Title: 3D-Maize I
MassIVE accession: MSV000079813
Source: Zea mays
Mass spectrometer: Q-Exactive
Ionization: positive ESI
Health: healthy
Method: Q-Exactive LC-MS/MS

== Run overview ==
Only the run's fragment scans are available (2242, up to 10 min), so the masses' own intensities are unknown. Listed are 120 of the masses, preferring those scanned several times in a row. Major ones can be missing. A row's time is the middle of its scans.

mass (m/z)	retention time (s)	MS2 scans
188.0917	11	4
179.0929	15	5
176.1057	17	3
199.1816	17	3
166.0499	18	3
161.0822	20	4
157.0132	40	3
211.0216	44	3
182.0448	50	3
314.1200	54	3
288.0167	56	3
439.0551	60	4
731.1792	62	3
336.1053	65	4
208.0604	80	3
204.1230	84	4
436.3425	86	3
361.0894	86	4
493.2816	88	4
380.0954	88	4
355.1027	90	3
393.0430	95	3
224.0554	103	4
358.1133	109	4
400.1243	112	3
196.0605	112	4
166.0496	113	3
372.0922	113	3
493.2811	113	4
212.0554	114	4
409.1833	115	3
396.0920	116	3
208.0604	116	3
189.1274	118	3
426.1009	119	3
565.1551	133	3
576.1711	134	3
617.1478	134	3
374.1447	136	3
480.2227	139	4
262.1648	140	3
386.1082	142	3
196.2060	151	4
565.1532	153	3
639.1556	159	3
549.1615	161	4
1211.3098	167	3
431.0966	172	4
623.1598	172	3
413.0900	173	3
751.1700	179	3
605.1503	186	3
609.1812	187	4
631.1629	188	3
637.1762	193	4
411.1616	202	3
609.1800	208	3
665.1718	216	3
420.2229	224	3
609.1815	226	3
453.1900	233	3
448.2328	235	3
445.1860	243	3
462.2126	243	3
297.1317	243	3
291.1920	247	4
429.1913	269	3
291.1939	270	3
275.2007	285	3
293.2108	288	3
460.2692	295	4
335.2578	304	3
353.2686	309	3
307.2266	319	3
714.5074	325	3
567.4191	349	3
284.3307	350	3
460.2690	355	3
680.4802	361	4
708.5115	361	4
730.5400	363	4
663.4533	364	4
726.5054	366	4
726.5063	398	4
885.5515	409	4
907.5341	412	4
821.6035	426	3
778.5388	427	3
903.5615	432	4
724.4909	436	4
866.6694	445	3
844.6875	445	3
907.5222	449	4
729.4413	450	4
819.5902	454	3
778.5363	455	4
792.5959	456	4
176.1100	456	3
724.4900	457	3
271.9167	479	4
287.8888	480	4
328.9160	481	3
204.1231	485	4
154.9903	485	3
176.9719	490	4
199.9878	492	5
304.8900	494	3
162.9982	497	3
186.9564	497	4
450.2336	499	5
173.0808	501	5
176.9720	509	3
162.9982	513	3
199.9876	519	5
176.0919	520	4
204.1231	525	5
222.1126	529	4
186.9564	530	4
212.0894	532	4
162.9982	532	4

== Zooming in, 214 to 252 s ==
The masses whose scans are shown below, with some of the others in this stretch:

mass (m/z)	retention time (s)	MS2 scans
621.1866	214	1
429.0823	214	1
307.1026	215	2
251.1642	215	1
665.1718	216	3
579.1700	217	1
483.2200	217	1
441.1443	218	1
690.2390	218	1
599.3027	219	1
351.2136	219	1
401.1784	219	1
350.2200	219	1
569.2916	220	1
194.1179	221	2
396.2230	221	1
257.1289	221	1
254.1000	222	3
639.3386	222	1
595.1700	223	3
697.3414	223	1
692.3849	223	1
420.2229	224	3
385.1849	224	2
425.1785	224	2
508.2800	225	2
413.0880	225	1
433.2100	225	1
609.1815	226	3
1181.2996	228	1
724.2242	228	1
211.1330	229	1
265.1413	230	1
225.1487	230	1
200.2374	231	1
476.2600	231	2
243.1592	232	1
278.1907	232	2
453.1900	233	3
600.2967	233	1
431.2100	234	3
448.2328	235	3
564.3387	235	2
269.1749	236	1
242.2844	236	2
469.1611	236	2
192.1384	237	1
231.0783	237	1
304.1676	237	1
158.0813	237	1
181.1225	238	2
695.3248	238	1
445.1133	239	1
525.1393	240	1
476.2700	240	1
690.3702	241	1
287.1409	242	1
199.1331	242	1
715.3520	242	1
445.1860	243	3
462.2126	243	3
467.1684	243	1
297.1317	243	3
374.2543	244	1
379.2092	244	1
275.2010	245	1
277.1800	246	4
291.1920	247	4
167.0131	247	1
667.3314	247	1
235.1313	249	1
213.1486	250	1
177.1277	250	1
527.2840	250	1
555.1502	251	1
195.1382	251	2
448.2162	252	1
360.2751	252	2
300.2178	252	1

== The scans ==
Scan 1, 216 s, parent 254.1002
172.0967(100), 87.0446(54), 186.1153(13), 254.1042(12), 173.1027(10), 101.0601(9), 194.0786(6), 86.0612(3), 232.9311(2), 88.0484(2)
[M+Na]+ of C10H17NO5; best candidate, uncertain: 2-[acetyl(2-acetyloxyethyl)amino]ethyl acetate, CC(=O)OCCN(CCOC(C)=O)C(C)=O. (p = 0.65). Likely class: Carboxylic acids and derivatives.
Assigned peaks: 87.0446 C4H7O2+ | 101.0601 C5H9O2+ | 172.0967 C8H14NO3+ (loss of C2H3NaO2) | 194.0786 C8H13NNaO3+ (loss of C2H4O2)
Ranked candidates for C10H17NO5 [M+Na]+: 2-[acetyl(2-acetyloxyethyl)amino]ethyl acetate, CC(=O)OCCN(CCOC(C)=O)C(C)=O (0.65) | something else (0.35)

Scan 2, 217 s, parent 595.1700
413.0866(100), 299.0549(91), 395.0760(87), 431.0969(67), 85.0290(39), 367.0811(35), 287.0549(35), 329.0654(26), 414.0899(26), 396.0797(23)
Fragments with one fitting formula: 85.0290 C4H5O2+. No formula scored well. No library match.

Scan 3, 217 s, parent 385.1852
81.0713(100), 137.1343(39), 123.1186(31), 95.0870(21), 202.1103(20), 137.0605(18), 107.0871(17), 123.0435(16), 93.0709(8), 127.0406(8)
Fragments with one fitting formula: 137.0605 C8H9O2+. No formula scored well. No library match.

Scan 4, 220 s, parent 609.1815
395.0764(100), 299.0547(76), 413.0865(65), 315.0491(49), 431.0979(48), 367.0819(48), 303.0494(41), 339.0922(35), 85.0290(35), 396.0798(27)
The ion is C28H33O15+. (p = 0.99). Likely class: Flavonoids.
Assigned peaks: 85.0290 C4H5O2+ | 299.0547 C16H11O6+ | 303.0494 C15H11O7+ | 339.0922 C12H19O11+ | 367.0819 C20H15O7+ | 413.0865 C21H17O9+ | 431.0979 C21H19O10+

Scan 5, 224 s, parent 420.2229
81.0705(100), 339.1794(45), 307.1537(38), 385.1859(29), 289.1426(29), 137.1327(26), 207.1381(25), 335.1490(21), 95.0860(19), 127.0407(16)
C19H34NO9+; most likely C19H30O9 as [M+NH4]+. No structure assigned. This ion alone may not settle the call. (p = 0.84).
Assigned peaks: 81.0705 C6H9+ | 95.0860 C7H11+ | 137.1327 C10H17+ | 207.1381 C13H19O2+ | 307.1537 C17H23O5+ | 335.1490 C18H23O6+ | 339.1794 C18H27O6+ | 385.1859 C19H29O8+ (loss of H2O + NH3)

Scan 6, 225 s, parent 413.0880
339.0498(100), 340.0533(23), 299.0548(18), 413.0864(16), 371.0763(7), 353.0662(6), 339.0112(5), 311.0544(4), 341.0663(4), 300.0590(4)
C21H17O9+; most likely C21H16O9 as [M+H]+. No structure assigned. (p = 0.82).
Assigned peaks: 299.0548 C16H11O6+ | 311.0544 C17H11O6+ | 339.0498 C18H11O7+ (loss of C3H6O2) | 341.0663 C18H13O7+ (loss of C3H4O2) | 353.0662 C19H13O7+ (loss of C2H4O2) | 371.0763 C19H15O8+ (loss of C2H2O) | 413.0864 C21H17O9+ (precursor)

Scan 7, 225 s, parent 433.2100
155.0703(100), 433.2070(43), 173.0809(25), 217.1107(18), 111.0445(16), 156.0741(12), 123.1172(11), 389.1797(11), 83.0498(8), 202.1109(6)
Fragments with one fitting formula: 123.1172 C9H15+, 111.0445 C6H7O2+, 83.0498 C5H7O+. No formula scored well. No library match.

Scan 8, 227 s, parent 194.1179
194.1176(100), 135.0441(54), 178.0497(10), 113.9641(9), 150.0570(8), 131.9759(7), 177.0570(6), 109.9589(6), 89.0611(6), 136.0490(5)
The ion is C11H16NO2+. This scan alone may not settle the call. (p = 0.96).
Assigned peaks: 135.0441 C8H7O2+ (loss of C3H9N) | 194.1176 C11H16NO2+ (precursor)

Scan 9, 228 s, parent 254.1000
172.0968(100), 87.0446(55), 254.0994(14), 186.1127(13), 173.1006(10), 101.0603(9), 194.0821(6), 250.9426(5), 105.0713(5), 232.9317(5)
[M+Na]+ of C10H17NO5; best candidate, uncertain: 2-[acetyl(2-acetyloxyethyl)amino]ethyl acetate, CC(=O)OCCN(CCOC(C)=O)C(C)=O. (p = 0.64). Likely class: Carboxylic acids and derivatives.
Assigned peaks: 87.0446 C4H7O2+ | 101.0603 C5H9O2+ | 172.0968 C8H14NO3+ (loss of C2H3NaO2) | 186.1127 C9H16NO3+ (loss of CHNaO2) | 194.0821 C10H12NO3+ | 254.0994 C10H17NNaO5+ (precursor)
Ranked candidates for C10H17NO5 [M+Na]+: 2-[acetyl(2-acetyloxyethyl)amino]ethyl acetate, CC(=O)OCCN(CCOC(C)=O)C(C)=O (0.64) | something else (0.36)

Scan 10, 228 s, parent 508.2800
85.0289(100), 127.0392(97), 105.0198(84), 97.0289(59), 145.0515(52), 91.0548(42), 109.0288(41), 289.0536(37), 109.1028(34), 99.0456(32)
Fragments with one fitting formula: 127.0392 C6H7O3+, 109.0288 C6H5O2+, 97.0289 C5H5O2+, 91.0548 C7H7+, 85.0289 C4H5O2+. Often a marker: 91.0548 (benzyl or tropylium); isomers are possible. No formula scored well. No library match.

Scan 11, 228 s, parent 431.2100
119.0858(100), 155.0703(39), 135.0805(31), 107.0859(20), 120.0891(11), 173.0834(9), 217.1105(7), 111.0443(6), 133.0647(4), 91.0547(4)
Fragments with one fitting formula: 119.0858 C9H11+, 111.0443 C6H7O2+, 107.0859 C8H11+. No formula scored well. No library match.

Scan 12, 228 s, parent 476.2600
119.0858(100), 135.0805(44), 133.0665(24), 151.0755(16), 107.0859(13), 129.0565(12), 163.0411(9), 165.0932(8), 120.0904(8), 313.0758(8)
Fragments with one fitting formula: 119.0858 C9H11+, 107.0859 C8H11+. No formula scored well. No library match.

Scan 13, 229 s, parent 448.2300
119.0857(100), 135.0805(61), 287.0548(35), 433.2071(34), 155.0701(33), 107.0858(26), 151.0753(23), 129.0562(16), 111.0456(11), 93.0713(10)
Fragments with one fitting formula: 119.0857 C9H11+, 107.0858 C8H11+. No formula scored well. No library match.

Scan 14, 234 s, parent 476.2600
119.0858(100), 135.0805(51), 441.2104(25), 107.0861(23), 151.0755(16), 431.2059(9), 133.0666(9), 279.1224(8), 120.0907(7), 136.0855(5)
Fragments with one fitting formula: 119.0858 C9H11+, 107.0861 C8H11+. No formula scored well. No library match.

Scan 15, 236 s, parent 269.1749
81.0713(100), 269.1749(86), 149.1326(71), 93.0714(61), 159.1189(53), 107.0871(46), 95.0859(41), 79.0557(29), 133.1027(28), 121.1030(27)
Best ion formula, uncertain: C15H25O4+. This spectrum alone may not be enough to confirm it.

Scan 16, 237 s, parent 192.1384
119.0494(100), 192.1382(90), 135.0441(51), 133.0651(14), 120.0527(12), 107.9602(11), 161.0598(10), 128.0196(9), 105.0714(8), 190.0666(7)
The ion is C12H18NO+. This scan alone may not settle the call. (p = 0.98).
Assigned peaks: 119.0494 C8H7O+ (loss of C4H11N) | 133.0651 C9H9O+ (loss of C3H9N) | 192.1382 C12H18NO+ (precursor)

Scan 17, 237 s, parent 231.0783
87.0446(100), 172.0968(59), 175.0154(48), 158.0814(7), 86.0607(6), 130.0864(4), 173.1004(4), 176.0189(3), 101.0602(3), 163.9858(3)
Losses from the precursor: C4H8 to 175.0154. Fragments with one fitting formula: 158.0814 C7H12NO3+, 87.0446 C4H7O2+. No formula scored well. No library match.

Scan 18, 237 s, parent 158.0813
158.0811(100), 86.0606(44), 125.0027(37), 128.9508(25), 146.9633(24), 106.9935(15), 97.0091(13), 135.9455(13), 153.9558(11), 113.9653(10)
The ion is C7H12NO3+. This ion alone may not settle the call. Much of the strong signal is not assigned to this ion.

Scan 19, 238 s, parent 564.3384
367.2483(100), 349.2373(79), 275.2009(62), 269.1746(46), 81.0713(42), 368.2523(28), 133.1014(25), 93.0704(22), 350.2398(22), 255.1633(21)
Best ion formula, uncertain: C27H50NO11+. This ion alone may not settle the call. (p = 0.78).
Assigned peaks: 93.0704 C7H9+ | 133.1014 C10H13+ | 255.1633 C17H21NO+• | 269.1746 C15H25O4+ | 275.2009 C18H27O2+ | 367.2483 C21H35O5+

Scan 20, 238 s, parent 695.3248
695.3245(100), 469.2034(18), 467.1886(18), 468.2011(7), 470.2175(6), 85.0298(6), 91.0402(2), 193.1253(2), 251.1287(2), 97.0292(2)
C33H52NaO14+; most likely C33H52O14 as [M+Na]+. No structure assigned. This ion alone may not settle the call. (p = 0.86).
Assigned peaks: 97.0292 C5H5O2+ | 251.1287 C14H19O4+ | 467.1886 C21H32NaO10+ | 468.2011 C23H32O10+• | 469.2034 C21H34NaO10+ | 470.2175 C23H34O10+• | 695.3245 C33H52NaO14+ (precursor)

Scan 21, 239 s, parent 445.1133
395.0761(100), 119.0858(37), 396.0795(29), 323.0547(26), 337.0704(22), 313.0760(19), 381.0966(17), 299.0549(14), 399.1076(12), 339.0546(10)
Best ion formula, uncertain: C22H21O10+. (p = 0.68).
Assigned peaks: 119.0858 C9H11+ | 299.0549 C16H11O6+ | 323.0547 C18H11O6+ | 337.0704 C19H13O6+ | 381.0966 C21H17O7+ (loss of CH2O2 + H2O) | 395.0761 C21H15O8+ | 399.1076 C21H19O8+ (loss of CH2O2)

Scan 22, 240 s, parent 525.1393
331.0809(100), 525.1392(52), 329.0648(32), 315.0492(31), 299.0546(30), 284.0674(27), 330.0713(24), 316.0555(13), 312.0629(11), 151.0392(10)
C27H25O11+; most likely C27H24O11 as [M+H]+. No structure assigned. (p = 0.81).
Assigned peaks: 151.0392 C8H7O3+ | 284.0674 C16H12O5+• | 299.0546 C16H11O6+ | 312.0629 C17H12O6+• | 315.0492 C16H11O7+ | 329.0648 C17H13O7+ | 331.0809 C17H15O7+ | 525.1392 C27H25O11+ (precursor)
Ranked candidates for C27H24O11 [M+H]+: COc1cc(C(=O)C(CO)Oc2c(OC)cc(-c3cc(=O)c4c(O)cc(O)cc4o3)cc2OC)ccc1O (in silico) (0.20) | something else (0.80)

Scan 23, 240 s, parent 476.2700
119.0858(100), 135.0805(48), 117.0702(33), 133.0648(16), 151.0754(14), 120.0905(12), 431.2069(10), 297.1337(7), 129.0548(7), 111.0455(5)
Fragments with one fitting formula: 129.0548 C6H9O3+, 119.0858 C9H11+, 117.0702 C9H9+. No formula scored well. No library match.

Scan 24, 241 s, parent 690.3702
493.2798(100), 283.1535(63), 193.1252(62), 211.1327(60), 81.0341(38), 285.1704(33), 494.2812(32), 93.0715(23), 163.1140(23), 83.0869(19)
Comes out with scan 20, and the two masses fit one molecule, C33H52O14, as [M+Na]+ there and [M+NH4]+ here. Without that clue: Fragments with one fitting formula: 81.0341 C5H5O+. No formula scored well. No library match.

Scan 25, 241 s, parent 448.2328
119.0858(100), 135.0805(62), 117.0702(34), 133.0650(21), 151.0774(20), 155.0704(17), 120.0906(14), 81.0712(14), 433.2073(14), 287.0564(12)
C24H34NO7+; most likely C24H30O7 as [M+NH4]+. No structure assigned. This scan alone may not settle the call. (p = 0.72).
Assigned peaks: 117.0702 C9H9+ | 119.0858 C9H11+ | 133.0650 C9H9O+ | 135.0805 C9H11O+ | 155.0704 C8H11O3+

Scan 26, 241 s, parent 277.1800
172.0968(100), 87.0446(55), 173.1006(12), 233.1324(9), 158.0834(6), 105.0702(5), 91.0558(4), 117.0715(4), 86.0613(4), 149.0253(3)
Best ion formula, uncertain: C17H25O3+. This spectrum alone may not be enough to confirm it. Much of the strong signal is not assigned to this ion.

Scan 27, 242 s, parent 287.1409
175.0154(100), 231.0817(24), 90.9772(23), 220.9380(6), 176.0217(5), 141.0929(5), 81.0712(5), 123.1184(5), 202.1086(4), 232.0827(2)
The ion is C14H24O4P+. This ion alone may not settle the call. (p = 0.92).
Assigned peaks: 175.0154 C6H8O4P+

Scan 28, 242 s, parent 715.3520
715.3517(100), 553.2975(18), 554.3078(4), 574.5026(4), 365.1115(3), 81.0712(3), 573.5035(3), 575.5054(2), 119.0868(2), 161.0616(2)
Best ion formula, uncertain: C33H56NaO15+. This ion alone may not settle the call.

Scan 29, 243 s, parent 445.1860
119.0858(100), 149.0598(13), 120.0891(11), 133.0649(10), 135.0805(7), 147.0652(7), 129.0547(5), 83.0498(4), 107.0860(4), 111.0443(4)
C24H29O8+; most likely C24H28O8 as [M+H]+. No structure assigned. (p = 0.76).
Assigned peaks: 83.0498 C5H7O+ | 119.0858 C9H11+ | 129.0547 C6H9O3+ | 133.0649 C9H9O+ | 135.0805 C9H11O+ | 147.0652 C6H11O4+ | 149.0598 C9H9O2+

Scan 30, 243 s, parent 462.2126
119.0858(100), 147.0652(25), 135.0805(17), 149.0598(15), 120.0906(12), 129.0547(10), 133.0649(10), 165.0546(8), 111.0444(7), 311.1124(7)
Elutes with scan 29, and together they fit one molecule, C24H28O8, as [M+H]+ there and [M+NH4]+ here. So this ion is probably C24H32NO8+.
Assigned peaks: 111.0444 C6H7O2+ | 119.0858 C9H11+ | 129.0547 C6H9O3+ | 133.0649 C9H9O+ | 135.0805 C9H11O+ | 147.0652 C6H11O4+ | 149.0598 C9H9O2+ | 165.0546 C9H9O3+ | 311.1124 C15H19O7+

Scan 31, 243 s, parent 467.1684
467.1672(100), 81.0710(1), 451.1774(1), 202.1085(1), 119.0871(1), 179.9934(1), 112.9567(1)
Elutes with scan 29, and the two masses fit one molecule, C24H28O8, as [M+H]+ there and [M+Na]+ here. That would make the ion C24H28NaO8+.

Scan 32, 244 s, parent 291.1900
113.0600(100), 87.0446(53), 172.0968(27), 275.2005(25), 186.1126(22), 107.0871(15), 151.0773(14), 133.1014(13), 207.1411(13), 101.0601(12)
Fragments with one fitting formula: 133.1014 C10H13+, 113.0600 C6H9O2+, 101.0601 C5H9O2+, 87.0446 C4H7O2+. No formula scored well. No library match.

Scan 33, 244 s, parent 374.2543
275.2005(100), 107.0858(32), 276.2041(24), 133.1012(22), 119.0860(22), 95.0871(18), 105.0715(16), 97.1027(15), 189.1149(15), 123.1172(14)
Fragments with one fitting formula: 133.1012 C10H13+, 123.1172 C9H15+, 119.0860 C9H11+, 107.0858 C8H11+. Candidate ion formulas, none certain: C19H36NO6+, score 0.15. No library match.

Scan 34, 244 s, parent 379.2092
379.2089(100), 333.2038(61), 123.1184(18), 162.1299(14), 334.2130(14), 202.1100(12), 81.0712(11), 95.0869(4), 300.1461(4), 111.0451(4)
Best ion formula, uncertain: C19H32NaO6+. (p = 0.51).
Assigned peaks: 111.0451 C6H7O2+ | 333.2038 C18H30NaO4+ (loss of CH2O2) | 379.2089 C19H32NaO6+ (precursor)

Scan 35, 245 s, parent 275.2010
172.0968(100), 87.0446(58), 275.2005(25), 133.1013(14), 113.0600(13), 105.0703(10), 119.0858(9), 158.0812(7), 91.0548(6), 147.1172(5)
The ion is C18H27O2+. This ion alone may not settle the call.

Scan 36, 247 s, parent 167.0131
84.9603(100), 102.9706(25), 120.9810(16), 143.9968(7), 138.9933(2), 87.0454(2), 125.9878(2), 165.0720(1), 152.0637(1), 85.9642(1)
Reads as inorganic or metal-containing ion. (p = 0.80)

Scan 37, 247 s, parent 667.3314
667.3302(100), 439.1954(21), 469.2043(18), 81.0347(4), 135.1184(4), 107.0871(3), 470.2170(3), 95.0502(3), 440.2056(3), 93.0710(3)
Best ion formula, uncertain: C32H52NaO13+. (p = 0.68).
Assigned peaks: 93.0710 C7H9+ | 95.0502 C6H7O+ | 440.2056 C22H32O9+• | 469.2043 C21H34NaO10+ | 470.2170 C23H34O10+• | 667.3302 C32H52NaO13+ (precursor)

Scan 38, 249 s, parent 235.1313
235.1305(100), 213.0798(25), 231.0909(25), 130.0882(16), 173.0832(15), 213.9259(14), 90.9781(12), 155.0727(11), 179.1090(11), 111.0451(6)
The ion is C12H20NaO3+. This ion alone may not settle the call.

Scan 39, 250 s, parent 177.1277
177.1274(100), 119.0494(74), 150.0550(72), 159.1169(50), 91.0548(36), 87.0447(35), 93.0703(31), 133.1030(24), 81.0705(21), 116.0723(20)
The ion is C12H17O+. (p = 0.99).
Assigned peaks: 81.0705 C6H9+ (loss of C6H8O) | 91.0548 C7H7+ (loss of C5H10O) | 93.0703 C7H9+ (loss of C5H8O) | 119.0494 C8H7O+ (loss of C4H10) | 159.1169 C12H15+ (loss of H2O) | 177.1274 C12H17O+ (precursor)

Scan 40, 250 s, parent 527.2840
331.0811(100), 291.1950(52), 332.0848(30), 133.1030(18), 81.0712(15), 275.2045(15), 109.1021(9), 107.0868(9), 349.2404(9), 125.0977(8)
Fragments with one fitting formula: 109.1021 C8H13+. No formula scored well. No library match.

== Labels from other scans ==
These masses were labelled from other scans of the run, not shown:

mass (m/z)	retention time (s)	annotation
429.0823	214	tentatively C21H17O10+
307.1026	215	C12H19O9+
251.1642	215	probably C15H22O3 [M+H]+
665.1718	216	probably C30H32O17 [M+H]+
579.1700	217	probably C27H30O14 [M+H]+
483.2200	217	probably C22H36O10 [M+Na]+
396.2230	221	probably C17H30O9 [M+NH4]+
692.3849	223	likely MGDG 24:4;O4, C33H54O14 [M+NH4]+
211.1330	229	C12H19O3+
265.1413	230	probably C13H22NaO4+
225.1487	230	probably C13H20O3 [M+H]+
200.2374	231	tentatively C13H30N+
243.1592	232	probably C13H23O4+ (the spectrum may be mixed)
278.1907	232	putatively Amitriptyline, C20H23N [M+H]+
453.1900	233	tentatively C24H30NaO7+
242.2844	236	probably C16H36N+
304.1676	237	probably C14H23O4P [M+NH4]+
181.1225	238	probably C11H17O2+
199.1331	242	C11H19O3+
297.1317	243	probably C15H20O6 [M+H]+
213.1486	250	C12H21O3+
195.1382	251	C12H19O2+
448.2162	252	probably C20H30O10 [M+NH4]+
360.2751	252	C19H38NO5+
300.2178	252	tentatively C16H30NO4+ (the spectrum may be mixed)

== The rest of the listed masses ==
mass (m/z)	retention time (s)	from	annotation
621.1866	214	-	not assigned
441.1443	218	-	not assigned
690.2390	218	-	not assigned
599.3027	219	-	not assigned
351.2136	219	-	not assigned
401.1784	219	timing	probably [M+Na]+ of the molecule that gives 396.2230 (C17H30O9)
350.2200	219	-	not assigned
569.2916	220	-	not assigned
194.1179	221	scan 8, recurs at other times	probably C11H16NO2+ (perhaps background, or a peak's tail)
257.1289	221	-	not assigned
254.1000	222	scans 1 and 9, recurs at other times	tentatively 2-[acetyl(2-acetyloxyethyl)amino]ethyl acetate, C10H17NO5 [M+Na]+, usually a lab contaminant (perhaps background, or a peak's tail)
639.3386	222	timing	probably [M+H-2H2O]+ of the molecule that gives 692.3849 (likely MGDG 24:4;O4)
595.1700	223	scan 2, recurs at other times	not assigned (perhaps background, or a peak's tail)
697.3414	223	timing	probably [M+Na]+ of the molecule that gives 692.3849 (likely MGDG 24:4;O4)
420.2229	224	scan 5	probably C19H30O9 [M+NH4]+
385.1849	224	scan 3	not assigned
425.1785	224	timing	probably [M+Na]+ of the molecule that gives 420.2229 (C19H30O9)
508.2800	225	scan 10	not assigned
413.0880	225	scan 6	probably C21H16O9 [M+H]+
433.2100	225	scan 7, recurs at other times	not assigned (perhaps background, or a peak's tail)
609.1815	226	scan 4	C28H33O15+
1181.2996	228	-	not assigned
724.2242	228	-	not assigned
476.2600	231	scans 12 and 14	not assigned
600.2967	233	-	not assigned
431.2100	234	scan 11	not assigned
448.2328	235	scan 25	probably C24H30O7 [M+NH4]+
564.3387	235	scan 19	tentatively C27H50NO11+
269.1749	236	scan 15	tentatively C15H25O4+
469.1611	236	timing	probably [M+K]+ of the molecule that gives 448.2328 (C24H30O7)
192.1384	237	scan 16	probably C12H18NO+
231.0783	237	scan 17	not assigned
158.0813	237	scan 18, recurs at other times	probably C7H12NO3+ (the spectrum may be mixed) (perhaps background, or a peak's tail)
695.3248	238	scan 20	probably C33H52O14 [M+Na]+
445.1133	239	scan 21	tentatively C22H21O10+
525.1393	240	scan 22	probably C27H24O11 [M+H]+
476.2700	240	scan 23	not assigned
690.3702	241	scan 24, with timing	probably [M+NH4]+ of the molecule that gives 695.3248 (C33H52O14)
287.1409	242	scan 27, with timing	probably [M+H]+ of the molecule that gives 304.1676 (C14H23O4P)
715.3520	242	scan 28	tentatively C33H56NaO15+
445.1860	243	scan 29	probably C24H28O8 [M+H]+
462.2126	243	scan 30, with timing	probably [M+NH4]+ of the molecule that gives 445.1860 (C24H28O8)
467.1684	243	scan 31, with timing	probably [M+Na]+ of the molecule that gives 445.1860 (C24H28O8)
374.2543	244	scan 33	not assigned
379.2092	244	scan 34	tentatively C19H32NaO6+
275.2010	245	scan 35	probably C18H27O2+
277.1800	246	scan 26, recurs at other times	tentatively C17H25O3+ (the spectrum may be mixed) (perhaps background, or a peak's tail)
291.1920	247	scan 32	not assigned
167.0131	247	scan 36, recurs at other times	probably an inorganic or metal-containing ion (perhaps background, or a peak's tail)
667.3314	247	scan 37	tentatively C32H52NaO13+
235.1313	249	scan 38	probably C12H20NaO3+
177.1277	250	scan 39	C12H17O+
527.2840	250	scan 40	not assigned
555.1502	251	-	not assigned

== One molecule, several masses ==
- At 221 s, 2 masses probably come from one molecule, C17H30O9: 396.2230 [M+NH4]+ and 401.1784 [M+Na]+.
- At 223 s, 3 masses probably come from one molecule, likely MGDG 24:4;O4 (C33H54O14): 692.3849 [M+NH4]+, 697.3414 [M+Na]+ and 639.3386 [M+H-2H2O]+.
- At 224 s, 2 masses probably come from one molecule, C19H30O9: 420.2229 [M+NH4]+ and 425.1785 [M+Na]+.
- At 235 s, 2 masses probably come from one molecule, C24H30O7: 448.2328 [M+NH4]+ and 469.1611 [M+K]+.
- At 237 s, 2 masses probably come from one molecule, C14H23O4P: 304.1676 [M+NH4]+ and 287.1409 [M+H]+.
- At 238 s, 2 masses probably come from one molecule, C33H52O14: 695.3248 [M+Na]+ and 690.3702 [M+NH4]+.
- At 243 s, 3 masses probably come from one molecule, C24H28O8: 445.1860 [M+H]+, 467.1684 [M+Na]+ and 462.2126 [M+NH4]+.